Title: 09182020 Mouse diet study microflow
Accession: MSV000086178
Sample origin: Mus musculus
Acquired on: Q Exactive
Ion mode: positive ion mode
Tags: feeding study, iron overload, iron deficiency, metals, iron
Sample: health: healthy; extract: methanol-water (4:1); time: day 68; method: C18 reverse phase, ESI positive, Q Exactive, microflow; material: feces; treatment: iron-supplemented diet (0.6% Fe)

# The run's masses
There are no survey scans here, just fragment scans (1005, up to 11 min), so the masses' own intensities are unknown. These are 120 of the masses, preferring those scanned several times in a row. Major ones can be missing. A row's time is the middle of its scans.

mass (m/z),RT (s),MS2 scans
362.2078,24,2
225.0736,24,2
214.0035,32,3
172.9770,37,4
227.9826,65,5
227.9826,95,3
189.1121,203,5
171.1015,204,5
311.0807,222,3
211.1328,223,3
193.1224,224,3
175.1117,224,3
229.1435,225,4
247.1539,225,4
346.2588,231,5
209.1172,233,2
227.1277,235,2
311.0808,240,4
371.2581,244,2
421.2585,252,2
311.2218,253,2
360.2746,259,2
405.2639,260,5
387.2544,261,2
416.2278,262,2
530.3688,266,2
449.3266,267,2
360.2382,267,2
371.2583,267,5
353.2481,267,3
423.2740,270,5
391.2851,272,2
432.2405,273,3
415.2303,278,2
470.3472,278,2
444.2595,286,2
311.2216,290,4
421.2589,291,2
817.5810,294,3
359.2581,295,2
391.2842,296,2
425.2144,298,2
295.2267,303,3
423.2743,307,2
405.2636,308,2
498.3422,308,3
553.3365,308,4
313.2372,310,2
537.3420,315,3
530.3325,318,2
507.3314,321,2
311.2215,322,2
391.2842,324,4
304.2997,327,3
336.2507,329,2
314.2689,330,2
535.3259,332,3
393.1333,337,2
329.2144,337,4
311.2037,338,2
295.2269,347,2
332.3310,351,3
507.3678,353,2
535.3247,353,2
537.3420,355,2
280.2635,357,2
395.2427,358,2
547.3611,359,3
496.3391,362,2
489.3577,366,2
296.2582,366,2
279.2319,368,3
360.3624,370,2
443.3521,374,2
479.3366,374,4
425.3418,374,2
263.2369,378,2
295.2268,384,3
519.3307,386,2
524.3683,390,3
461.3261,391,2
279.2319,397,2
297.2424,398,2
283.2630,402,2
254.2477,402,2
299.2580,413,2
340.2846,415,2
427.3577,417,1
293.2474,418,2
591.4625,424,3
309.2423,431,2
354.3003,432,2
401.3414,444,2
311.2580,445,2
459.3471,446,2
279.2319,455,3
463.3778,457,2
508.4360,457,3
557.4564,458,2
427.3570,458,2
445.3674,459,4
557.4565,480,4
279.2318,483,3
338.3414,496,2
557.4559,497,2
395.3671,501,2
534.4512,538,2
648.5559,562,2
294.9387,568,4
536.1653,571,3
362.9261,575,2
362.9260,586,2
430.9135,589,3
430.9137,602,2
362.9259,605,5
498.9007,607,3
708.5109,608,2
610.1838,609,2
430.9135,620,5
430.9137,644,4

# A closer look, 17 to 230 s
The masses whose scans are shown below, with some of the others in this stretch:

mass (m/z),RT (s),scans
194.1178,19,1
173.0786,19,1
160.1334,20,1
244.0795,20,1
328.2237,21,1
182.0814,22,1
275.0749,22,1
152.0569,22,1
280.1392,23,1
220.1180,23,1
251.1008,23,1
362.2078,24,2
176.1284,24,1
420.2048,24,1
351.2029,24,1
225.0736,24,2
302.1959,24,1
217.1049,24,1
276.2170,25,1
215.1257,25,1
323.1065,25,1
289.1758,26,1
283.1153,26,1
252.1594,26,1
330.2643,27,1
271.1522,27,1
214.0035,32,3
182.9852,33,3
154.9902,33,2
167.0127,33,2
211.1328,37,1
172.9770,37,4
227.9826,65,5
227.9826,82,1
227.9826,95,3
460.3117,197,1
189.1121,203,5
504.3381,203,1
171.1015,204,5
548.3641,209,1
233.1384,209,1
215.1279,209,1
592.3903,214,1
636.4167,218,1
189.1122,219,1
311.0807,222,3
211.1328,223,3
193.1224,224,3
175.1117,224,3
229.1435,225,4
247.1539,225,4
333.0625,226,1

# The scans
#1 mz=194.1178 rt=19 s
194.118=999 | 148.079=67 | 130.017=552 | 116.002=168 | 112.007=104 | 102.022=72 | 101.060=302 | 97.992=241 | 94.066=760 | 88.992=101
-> Best ion formula, uncertain: C11H16NO2+. The call may need more than this one scan.

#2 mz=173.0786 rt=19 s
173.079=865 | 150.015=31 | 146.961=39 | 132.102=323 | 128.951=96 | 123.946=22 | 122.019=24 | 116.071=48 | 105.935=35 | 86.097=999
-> Unknown.

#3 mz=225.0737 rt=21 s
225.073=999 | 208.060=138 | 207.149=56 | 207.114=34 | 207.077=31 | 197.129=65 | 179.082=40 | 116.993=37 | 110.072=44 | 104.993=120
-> Best ion formula, uncertain: C9H14NaO5+. This ion alone may not settle the call.

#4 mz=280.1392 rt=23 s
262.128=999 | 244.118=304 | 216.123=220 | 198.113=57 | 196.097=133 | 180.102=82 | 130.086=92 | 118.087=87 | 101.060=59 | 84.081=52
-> C11H22NO7+; most likely C11H21NO7 as [M+H]+. No structure assigned.

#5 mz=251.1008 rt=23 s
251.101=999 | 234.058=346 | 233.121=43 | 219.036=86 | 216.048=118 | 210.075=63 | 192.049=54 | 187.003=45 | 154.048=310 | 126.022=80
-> Best ion formula, uncertain: C10H16N2NaO4+. This ion alone may not settle the call.

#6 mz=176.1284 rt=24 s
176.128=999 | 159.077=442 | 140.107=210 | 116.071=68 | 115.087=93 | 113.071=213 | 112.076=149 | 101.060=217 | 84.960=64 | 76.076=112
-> C8H18NO3+; most likely C8H17NO3 as [M+H]+. No structure assigned.
Structure candidates for C8H17NO3 [M+H]+, most likely first:
- 5-(3-hydroxypropylamino)pentanoic acid, O=C(O)CCCCNCCCO (15%)
- none of these (85%)
Peak formulas, by exact mass:
- m/z 176.128 C8H18NO3+ precursor
- m/z 140.107 C8H14NO+ (2 H2O lost)
- m/z 116.071 C5H10NO2+ (C3H8O lost)
- m/z 112.076 C6H10NO+
- m/z 101.060 C5H9O2+ (C3H9NO lost)
- m/z 76.076 C3H10NO+

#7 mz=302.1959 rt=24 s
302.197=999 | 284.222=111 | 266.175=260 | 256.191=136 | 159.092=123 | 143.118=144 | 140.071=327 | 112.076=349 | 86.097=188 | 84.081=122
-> Ion formula C15H28NO5+; adduct and structure open.
Peak formulas, by exact mass:
- m/z 302.197 C15H28NO5+ precursor
- m/z 266.175 C15H24NO3+ (2 H2O lost)
- m/z 256.191 C14H26NO3+ (CH2O2 lost)
- m/z 140.071 C7H10NO2+
- m/z 112.076 C6H10NO+
- m/z 86.097 C5H12N+
- m/z 84.081 C5H10N+

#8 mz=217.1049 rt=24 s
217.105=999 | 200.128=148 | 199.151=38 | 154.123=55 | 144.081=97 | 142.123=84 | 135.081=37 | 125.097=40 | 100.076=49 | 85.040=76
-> Small ions: 100.076 C5H10NO+, 85.040 C3H5N2O+.

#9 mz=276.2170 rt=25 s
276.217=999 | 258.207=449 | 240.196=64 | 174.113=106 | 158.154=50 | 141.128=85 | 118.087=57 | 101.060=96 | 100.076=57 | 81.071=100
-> C14H30NO4+; most likely C14H29NO4 as [M+H]+. No structure assigned.
Peak formulas, by exact mass:
- m/z 276.217 C14H30NO4+ precursor
- m/z 258.207 C14H28NO3+ (H2O lost)
- m/z 240.196 C14H26NO2+ (2 H2O lost)
- m/z 174.113 C8H16NO3+
- m/z 158.154 C9H20NO+
- m/z 141.128 C9H17O+
- m/z 118.087 C5H12NO2+
- m/z 101.060 C5H9O2+
- m/z 100.076 C5H10NO+
- m/z 81.071 C6H9+

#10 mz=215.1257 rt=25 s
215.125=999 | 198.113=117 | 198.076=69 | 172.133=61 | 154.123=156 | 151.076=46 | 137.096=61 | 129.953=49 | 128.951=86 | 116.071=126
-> No confident match or formula.

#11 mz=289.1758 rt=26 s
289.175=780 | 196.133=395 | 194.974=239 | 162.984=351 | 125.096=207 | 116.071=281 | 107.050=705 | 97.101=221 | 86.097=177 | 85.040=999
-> Ion C13H25N2O5+; neutral C13H24N2O5, RDBE 3; structure open.
Peak formulas, by exact mass:
- m/z 289.175 C13H25N2O5+ precursor
- m/z 196.133 C11H18NO2+ (C2H7NO3 lost)
- m/z 125.096 C8H13O+
- m/z 116.071 C5H10NO2+
- m/z 107.050 C7H7O+
- m/z 97.101 C7H13+
- m/z 86.097 C5H12N+
- m/z 85.040 C3H5N2O+

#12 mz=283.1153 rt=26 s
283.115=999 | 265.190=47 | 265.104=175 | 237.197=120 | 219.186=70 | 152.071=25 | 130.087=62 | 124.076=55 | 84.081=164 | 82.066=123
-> Tentative formulas, best first: C10H23N2O3S2+ 0.19. Small ions: 152.071 C8H10NO2+, 130.087 C6H12NO2+, 124.076 C7H10NO+, 82.066 C5H8N+.

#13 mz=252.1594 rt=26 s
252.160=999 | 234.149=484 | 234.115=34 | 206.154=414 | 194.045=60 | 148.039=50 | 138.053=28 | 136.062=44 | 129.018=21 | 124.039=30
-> C14H22NO3+; most likely C14H21NO3 as [M+H]+. No structure assigned.
Structure candidates for C14H21NO3 [M+H]+, most likely first:
- CC(C)CC(NCCc1ccc(O)cc1)C(=O)O (10%)
- 8-(5-hydroxy-6-methyl-2-pyridinyl)octanoic acid, Cc1nc(CCCCCCCC(=O)O)ccc1O (6%)
- 2-[(2-hydroxy-2-phenylethyl)amino]-4-methylpentanoic acid, CC(C)CC(NCC(O)c1ccccc1)C(=O)O (5%)
- none of these (79%)
Peak formulas, by exact mass:
- m/z 252.160 C14H22NO3+ precursor
- m/z 234.149 C14H20NO2+ (H2O lost)
- m/z 206.154 C13H20NO+ (CH2O2 lost)
- m/z 124.039 C6H6NO2+

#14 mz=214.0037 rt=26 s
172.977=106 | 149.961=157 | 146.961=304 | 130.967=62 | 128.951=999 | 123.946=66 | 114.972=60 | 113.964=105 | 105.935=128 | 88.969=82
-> Likely inorganic or metal-containing ion.

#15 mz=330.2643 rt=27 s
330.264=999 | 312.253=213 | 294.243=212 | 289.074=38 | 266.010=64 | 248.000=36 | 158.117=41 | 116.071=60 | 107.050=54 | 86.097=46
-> Ion formula C18H36NO4+; adduct and structure open.

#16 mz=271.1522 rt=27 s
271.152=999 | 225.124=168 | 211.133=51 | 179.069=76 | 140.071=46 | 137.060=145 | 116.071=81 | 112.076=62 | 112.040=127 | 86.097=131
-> Precursor loses C2H4O2 to 211.133. Small ions: 112.076 C6H10NO+, 86.097 C5H12N+. Commonly read as 86.097 (leucine or isoleucine immonium), though other structures fit.

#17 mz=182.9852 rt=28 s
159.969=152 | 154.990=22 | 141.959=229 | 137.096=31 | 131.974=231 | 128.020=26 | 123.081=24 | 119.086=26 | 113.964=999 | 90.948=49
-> Likely inorganic or metal-containing ion.

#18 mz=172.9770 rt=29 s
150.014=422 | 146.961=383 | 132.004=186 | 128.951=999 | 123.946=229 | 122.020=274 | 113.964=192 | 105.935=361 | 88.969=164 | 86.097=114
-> Likely inorganic or metal-containing ion.

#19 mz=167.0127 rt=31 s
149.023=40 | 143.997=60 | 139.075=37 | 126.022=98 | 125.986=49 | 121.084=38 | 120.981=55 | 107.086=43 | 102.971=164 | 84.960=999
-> Likely inorganic or metal-containing ion.

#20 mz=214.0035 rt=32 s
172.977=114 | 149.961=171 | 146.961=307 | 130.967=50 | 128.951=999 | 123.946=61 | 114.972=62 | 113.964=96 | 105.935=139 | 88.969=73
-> Likely inorganic or metal-containing ion.

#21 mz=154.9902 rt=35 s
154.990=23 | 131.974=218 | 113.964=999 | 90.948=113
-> Likely inorganic or metal-containing ion.

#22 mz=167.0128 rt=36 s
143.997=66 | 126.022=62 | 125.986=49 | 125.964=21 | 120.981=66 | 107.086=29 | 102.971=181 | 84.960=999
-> Likely inorganic or metal-containing ion.

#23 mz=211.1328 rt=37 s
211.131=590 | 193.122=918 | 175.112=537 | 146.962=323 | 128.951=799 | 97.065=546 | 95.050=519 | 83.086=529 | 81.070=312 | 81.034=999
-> Precursor loses H2O to 193.122, 2 H2O to 175.112. Small ions: 97.065 C6H9O+, 95.050 C6H7O+, 83.086 C6H11+, 81.070 C6H9+, 81.034 C5H5O+.

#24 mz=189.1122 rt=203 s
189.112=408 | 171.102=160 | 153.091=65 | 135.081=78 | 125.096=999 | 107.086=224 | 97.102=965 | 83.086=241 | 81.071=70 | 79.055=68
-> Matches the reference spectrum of Azelaic acid. Formula C9H16O4, ion [M+H]+, structure O=C(O)CCCCCCCC(=O)O. In shorthand, FA 9:1;O2.
Peak formulas, by exact mass:
- m/z 189.112 C9H17O4+ precursor
- m/z 171.102 C9H15O3+ (H2O lost)
- m/z 153.091 C9H13O2+ (2 H2O lost)
- m/z 135.081 C9H11O+ (3 H2O lost)
- m/z 125.096 C8H13O+ (CH2O2 + H2O lost)
- m/z 107.086 C8H11+
- m/z 97.102 C7H13+ (C2H4O4 lost)
- m/z 83.086 C6H11+
- m/z 81.071 C6H9+
- m/z 79.055 C6H7+

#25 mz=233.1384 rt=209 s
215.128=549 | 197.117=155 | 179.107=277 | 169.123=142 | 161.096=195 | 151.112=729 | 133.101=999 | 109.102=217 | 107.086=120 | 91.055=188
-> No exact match. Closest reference: Hydroxysebacic acid, O=C(O)CCCCCCC(O)CC(=O)O ([M+H]+ 219.1227), shifted by +14.0157 (+CH2). So [M+H]+ of C11H20O5. Reads as one more CH2 (methylated form or homolog). The formula is firmer than the structure.
Peak formulas, by exact mass:
- m/z 215.128 C11H19O4+ (H2O lost)
- m/z 197.117 C11H17O3+ (2 H2O lost)
- m/z 179.107 C11H15O2+ (3 H2O lost)
- m/z 169.123 C10H17O2+ (CH2O2 + H2O lost)
- m/z 161.096 C11H13O+
- m/z 151.112 C10H15O+
- m/z 109.102 C8H13+
- m/z 107.086 C8H11+
- m/z 91.055 C7H7+

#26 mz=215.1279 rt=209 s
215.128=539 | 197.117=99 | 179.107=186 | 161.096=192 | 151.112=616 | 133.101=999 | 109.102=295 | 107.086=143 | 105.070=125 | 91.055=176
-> Comes out with scan 25, and the two masses fit one molecule, C11H20O5, as [M+H]+ there and [M+H-H2O]+ here. Without that clue: C11H18O4, [M+H]+: 2-Undecenedioic acid or an isomer (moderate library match). OC(=O)C=CCCCCCCCC(=O)O Lipid shorthand: FA 11:2;O2.
Peak formulas, by exact mass:
- m/z 215.128 C11H19O4+ precursor
- m/z 151.112 C10H15O+ (CH2O2 + H2O lost)
- m/z 109.102 C8H13+
- m/z 107.086 C8H11+
- m/z 105.070 C8H9+
- m/z 91.055 C7H7+

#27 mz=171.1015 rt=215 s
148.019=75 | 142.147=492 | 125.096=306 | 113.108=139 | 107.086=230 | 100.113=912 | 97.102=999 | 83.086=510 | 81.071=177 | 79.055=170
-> Elutes with scan 24, and the two masses fit one molecule, C9H16O4, as [M+H]+ there and [M+H-H2O]+ here. That would make the ion C9H15O3+.
Structure candidates, most likely first:
- Azelaic acid, O=C(O)CCCCCCCC(=O)O as [M+H-H2O]+ (21%)
- oxecane-2,10-dione, O=C1CCCCCCCC(=O)O1 as [M+H]+ (6%)
- none of these (73%)
Peak formulas, by exact mass:
- m/z 125.096 C8H13O+ (CH2O2 lost)
- m/z 107.086 C8H11+ (CH2O2 + H2O lost)
- m/z 97.102 C7H13+ (C2H2O3 lost)
- m/z 83.086 C6H11+ (C3H4O3 lost)
- m/z 81.071 C6H9+ (C3H6O3 lost)
- m/z 79.055 C6H7+ (C3H8O3 lost)

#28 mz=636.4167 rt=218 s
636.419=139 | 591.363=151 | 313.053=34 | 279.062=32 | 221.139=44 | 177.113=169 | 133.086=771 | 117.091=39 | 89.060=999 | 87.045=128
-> C28H62NO14+; most likely C28H58O14 as [M+NH4]+. No structure assigned. Class: Organooxygen compounds.
Structure candidates for C28H58O14 [M+NH4]+, most likely first:
- CCOCCOCCOCCOCCOCCOCCOCCOCCOCCOCCOCCOCCOCCO (19%)
- OCCOCCOCCOCCOCCOCCOCCCCOCCOCCOCCOCCOCCOCCO (in silico) (13%)
- none of these (68%)
Peak formulas, by exact mass:
- m/z 636.419 C28H62NO14+ precursor
- m/z 221.139 C10H21O5+
- m/z 177.113 C8H17O4+
- m/z 89.060 C4H9O2+
- m/z 87.045 C4H7O2+

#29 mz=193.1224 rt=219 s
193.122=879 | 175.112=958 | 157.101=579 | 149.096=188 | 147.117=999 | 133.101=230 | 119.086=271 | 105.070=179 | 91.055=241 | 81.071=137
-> Ion formula C12H17O2+; adduct and structure open.
Peak formulas, by exact mass:
- m/z 193.122 C12H17O2+ precursor
- m/z 175.112 C12H15O+ (H2O lost)
- m/z 157.101 C12H13+ (2 H2O lost)
- m/z 149.096 C10H13O+ (C2H4O lost)
- m/z 119.086 C9H11+ (C3H6O2 lost)
- m/z 105.070 C8H9+ (C4H8O2 lost)
- m/z 91.055 C7H7+
- m/z 81.071 C6H9+

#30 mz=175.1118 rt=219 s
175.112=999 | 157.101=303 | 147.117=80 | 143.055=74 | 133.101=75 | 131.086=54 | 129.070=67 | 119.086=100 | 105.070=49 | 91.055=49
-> Ion formula C12H15O+; adduct and structure open. Possibly formed in the source.
Peak formulas, by exact mass:
- m/z 175.112 C12H15O+ precursor
- m/z 157.101 C12H13+ (H2O lost)
- m/z 131.086 C10H11+ (C2H4O lost)
- m/z 129.070 C10H9+ (C2H6O lost)
- m/z 119.086 C9H11+ (C3H4O lost)
- m/z 105.070 C8H9+ (C4H6O lost)
- m/z 91.055 C7H7+ (C5H8O lost)

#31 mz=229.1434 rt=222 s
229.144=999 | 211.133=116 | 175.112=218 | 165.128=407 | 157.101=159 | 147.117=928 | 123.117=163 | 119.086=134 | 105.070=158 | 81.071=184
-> [M+H]+ of C12H20O4. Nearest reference: FA 12:2;O2; the fit is partial. Belongs to fatty acid.
Peak formulas, by exact mass:
- m/z 229.144 C12H21O4+ precursor
- m/z 175.112 C12H15O+ (3 H2O lost)
- m/z 165.128 C11H17O+ (CH2O2 + H2O lost)
- m/z 157.101 C12H13+
- m/z 123.117 C9H15+
- m/z 119.086 C9H11+
- m/z 105.070 C8H9+
- m/z 81.071 C6H9+

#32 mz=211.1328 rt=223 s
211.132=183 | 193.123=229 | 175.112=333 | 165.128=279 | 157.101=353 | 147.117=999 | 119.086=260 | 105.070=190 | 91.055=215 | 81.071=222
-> Comes out with scan 31, and together they fit one molecule, C12H20O4, as [M+H]+ there and [M+H-H2O]+ here. The ion is then C12H19O3+.
Peak formulas, by exact mass:
- m/z 211.132 C12H19O3+ precursor
- m/z 193.123 C12H17O2+ (H2O lost)
- m/z 175.112 C12H15O+ (2 H2O lost)
- m/z 165.128 C11H17O+ (CH2O2 lost)
- m/z 157.101 C12H13+ (3 H2O lost)
- m/z 119.086 C9H11+ (C3H8O3 lost)
- m/z 105.070 C8H9+
- m/z 91.055 C7H7+
- m/z 81.071 C6H9+

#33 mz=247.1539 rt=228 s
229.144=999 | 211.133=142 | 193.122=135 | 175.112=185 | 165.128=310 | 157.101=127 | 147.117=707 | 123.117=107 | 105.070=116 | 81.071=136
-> C12H23O5+; most likely C12H22O5 as [M+H]+. No structure assigned.
Structure candidates for C12H22O5 [M+H]+, most likely first:
- 3-hydroxydodecanedioic acid, O=C(O)CCCCCCCCC(O)CC(=O)O (43%)
- 6-hydroxydodecanedioic acid, O=C(O)CCCCCC(O)CCCCC(=O)O (8%)
- 5-hydroxydodecanedioic acid, O=C(O)CCCCCCC(O)CCCC(=O)O (5%)
- none of these (44%)
Peak formulas, by exact mass:
- m/z 229.144 C12H21O4+ (H2O lost)
- m/z 211.133 C12H19O3+ (2 H2O lost)
- m/z 193.122 C12H17O2+ (3 H2O lost)
- m/z 175.112 C12H15O+
- m/z 165.128 C11H17O+
- m/z 157.101 C12H13+
- m/z 123.117 C9H15+
- m/z 105.070 C8H9+
- m/z 81.071 C6H9+

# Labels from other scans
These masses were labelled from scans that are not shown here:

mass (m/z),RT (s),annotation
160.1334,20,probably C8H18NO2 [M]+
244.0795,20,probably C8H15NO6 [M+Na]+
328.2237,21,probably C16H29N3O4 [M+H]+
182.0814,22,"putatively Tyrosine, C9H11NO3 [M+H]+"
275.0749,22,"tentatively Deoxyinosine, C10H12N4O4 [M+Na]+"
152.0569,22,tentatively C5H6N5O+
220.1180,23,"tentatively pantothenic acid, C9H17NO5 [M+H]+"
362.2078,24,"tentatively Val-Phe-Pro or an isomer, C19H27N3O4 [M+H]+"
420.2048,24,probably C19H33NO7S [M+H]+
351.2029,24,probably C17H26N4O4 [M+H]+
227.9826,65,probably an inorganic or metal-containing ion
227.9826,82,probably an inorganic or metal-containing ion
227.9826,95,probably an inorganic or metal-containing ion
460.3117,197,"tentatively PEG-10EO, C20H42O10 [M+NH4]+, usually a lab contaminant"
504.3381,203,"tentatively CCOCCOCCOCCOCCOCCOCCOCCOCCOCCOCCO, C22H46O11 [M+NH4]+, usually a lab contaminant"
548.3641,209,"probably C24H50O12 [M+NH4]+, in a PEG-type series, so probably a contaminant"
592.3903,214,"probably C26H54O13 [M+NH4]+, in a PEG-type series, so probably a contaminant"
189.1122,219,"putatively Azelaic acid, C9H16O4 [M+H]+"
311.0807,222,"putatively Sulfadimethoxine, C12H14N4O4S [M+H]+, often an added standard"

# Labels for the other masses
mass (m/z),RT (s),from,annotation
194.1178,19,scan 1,tentatively C11H16NO2+
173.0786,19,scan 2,unlabelled
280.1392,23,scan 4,probably C11H21NO7 [M+H]+
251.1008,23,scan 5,tentatively C10H16N2NaO4+
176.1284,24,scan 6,probably C8H17NO3 [M+H]+
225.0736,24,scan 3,tentatively C9H14NaO5+
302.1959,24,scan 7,C15H28NO5+
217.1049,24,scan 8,unlabelled
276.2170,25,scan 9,probably C14H29NO4 [M+H]+
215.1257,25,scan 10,unlabelled
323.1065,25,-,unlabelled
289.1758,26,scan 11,C13H25N2O5+
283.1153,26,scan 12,unlabelled
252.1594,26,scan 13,probably C14H21NO3 [M+H]+
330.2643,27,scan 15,probably C18H36NO4+
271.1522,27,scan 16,unlabelled
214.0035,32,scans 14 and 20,probably an inorganic or metal-containing ion
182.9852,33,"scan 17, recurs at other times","probably an inorganic or metal-containing ion (perhaps background, or a peak's tail)"
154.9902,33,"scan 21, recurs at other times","probably an inorganic or metal-containing ion (perhaps background, or a peak's tail)"
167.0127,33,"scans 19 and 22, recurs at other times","probably an inorganic or metal-containing ion (perhaps background, or a peak's tail)"
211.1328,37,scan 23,unlabelled
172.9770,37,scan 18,probably an inorganic or metal-containing ion
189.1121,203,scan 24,"putatively Azelaic acid, C9H16O4 [M+H]+"
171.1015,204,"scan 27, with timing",probably [M+H-H2O]+ of the molecule that gives 189.1121 (putatively Azelaic acid)
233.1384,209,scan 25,probably C11H20O5 [M+H]+
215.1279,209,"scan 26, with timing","tentatively 2-Undecenedioic acid or an isomer, C11H18O4 [M+H]+, though it may just be [M+H-H2O]+ of the molecule that gives 233.1384 (C11H20O5)"
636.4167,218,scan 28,"probably C28H58O14 [M+NH4]+, in a PEG-type series, so probably a contaminant"
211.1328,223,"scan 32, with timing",probably [M+H-H2O]+ of the molecule that gives 229.1435 (tentatively FA 12:2;O2 or an isomer)
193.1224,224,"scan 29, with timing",probably [M+H-2H2O]+ of the molecule that gives 229.1435 (tentatively FA 12:2;O2 or an isomer)
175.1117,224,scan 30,C12H15O+
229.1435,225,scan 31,"tentatively FA 12:2;O2 or an isomer, C12H20O4 [M+H]+"
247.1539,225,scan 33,probably C12H22O5 [M+H]+
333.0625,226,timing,"probably [M+Na]+ of the molecule that gives 311.0807 (putatively Sulfadimethoxine), often an added standard"

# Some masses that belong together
- At 203 s, 2 masses probably come from one molecule, putatively Azelaic acid (C9H16O4): 189.1121 [M+H]+ and 171.1015 [M+H-H2O]+.
- At 222 s, 2 masses probably come from one molecule, putatively Sulfadimethoxine (C12H14N4O4S), often an added standard: 311.0807 [M+H]+ and 333.0625 [M+Na]+.
- At 225 s, 3 masses probably come from one molecule, tentatively FA 12:2;O2 or an isomer (C12H20O4): 229.1435 [M+H]+, 211.1328 [M+H-H2O]+ and 193.1224 [M+H-2H2O]+.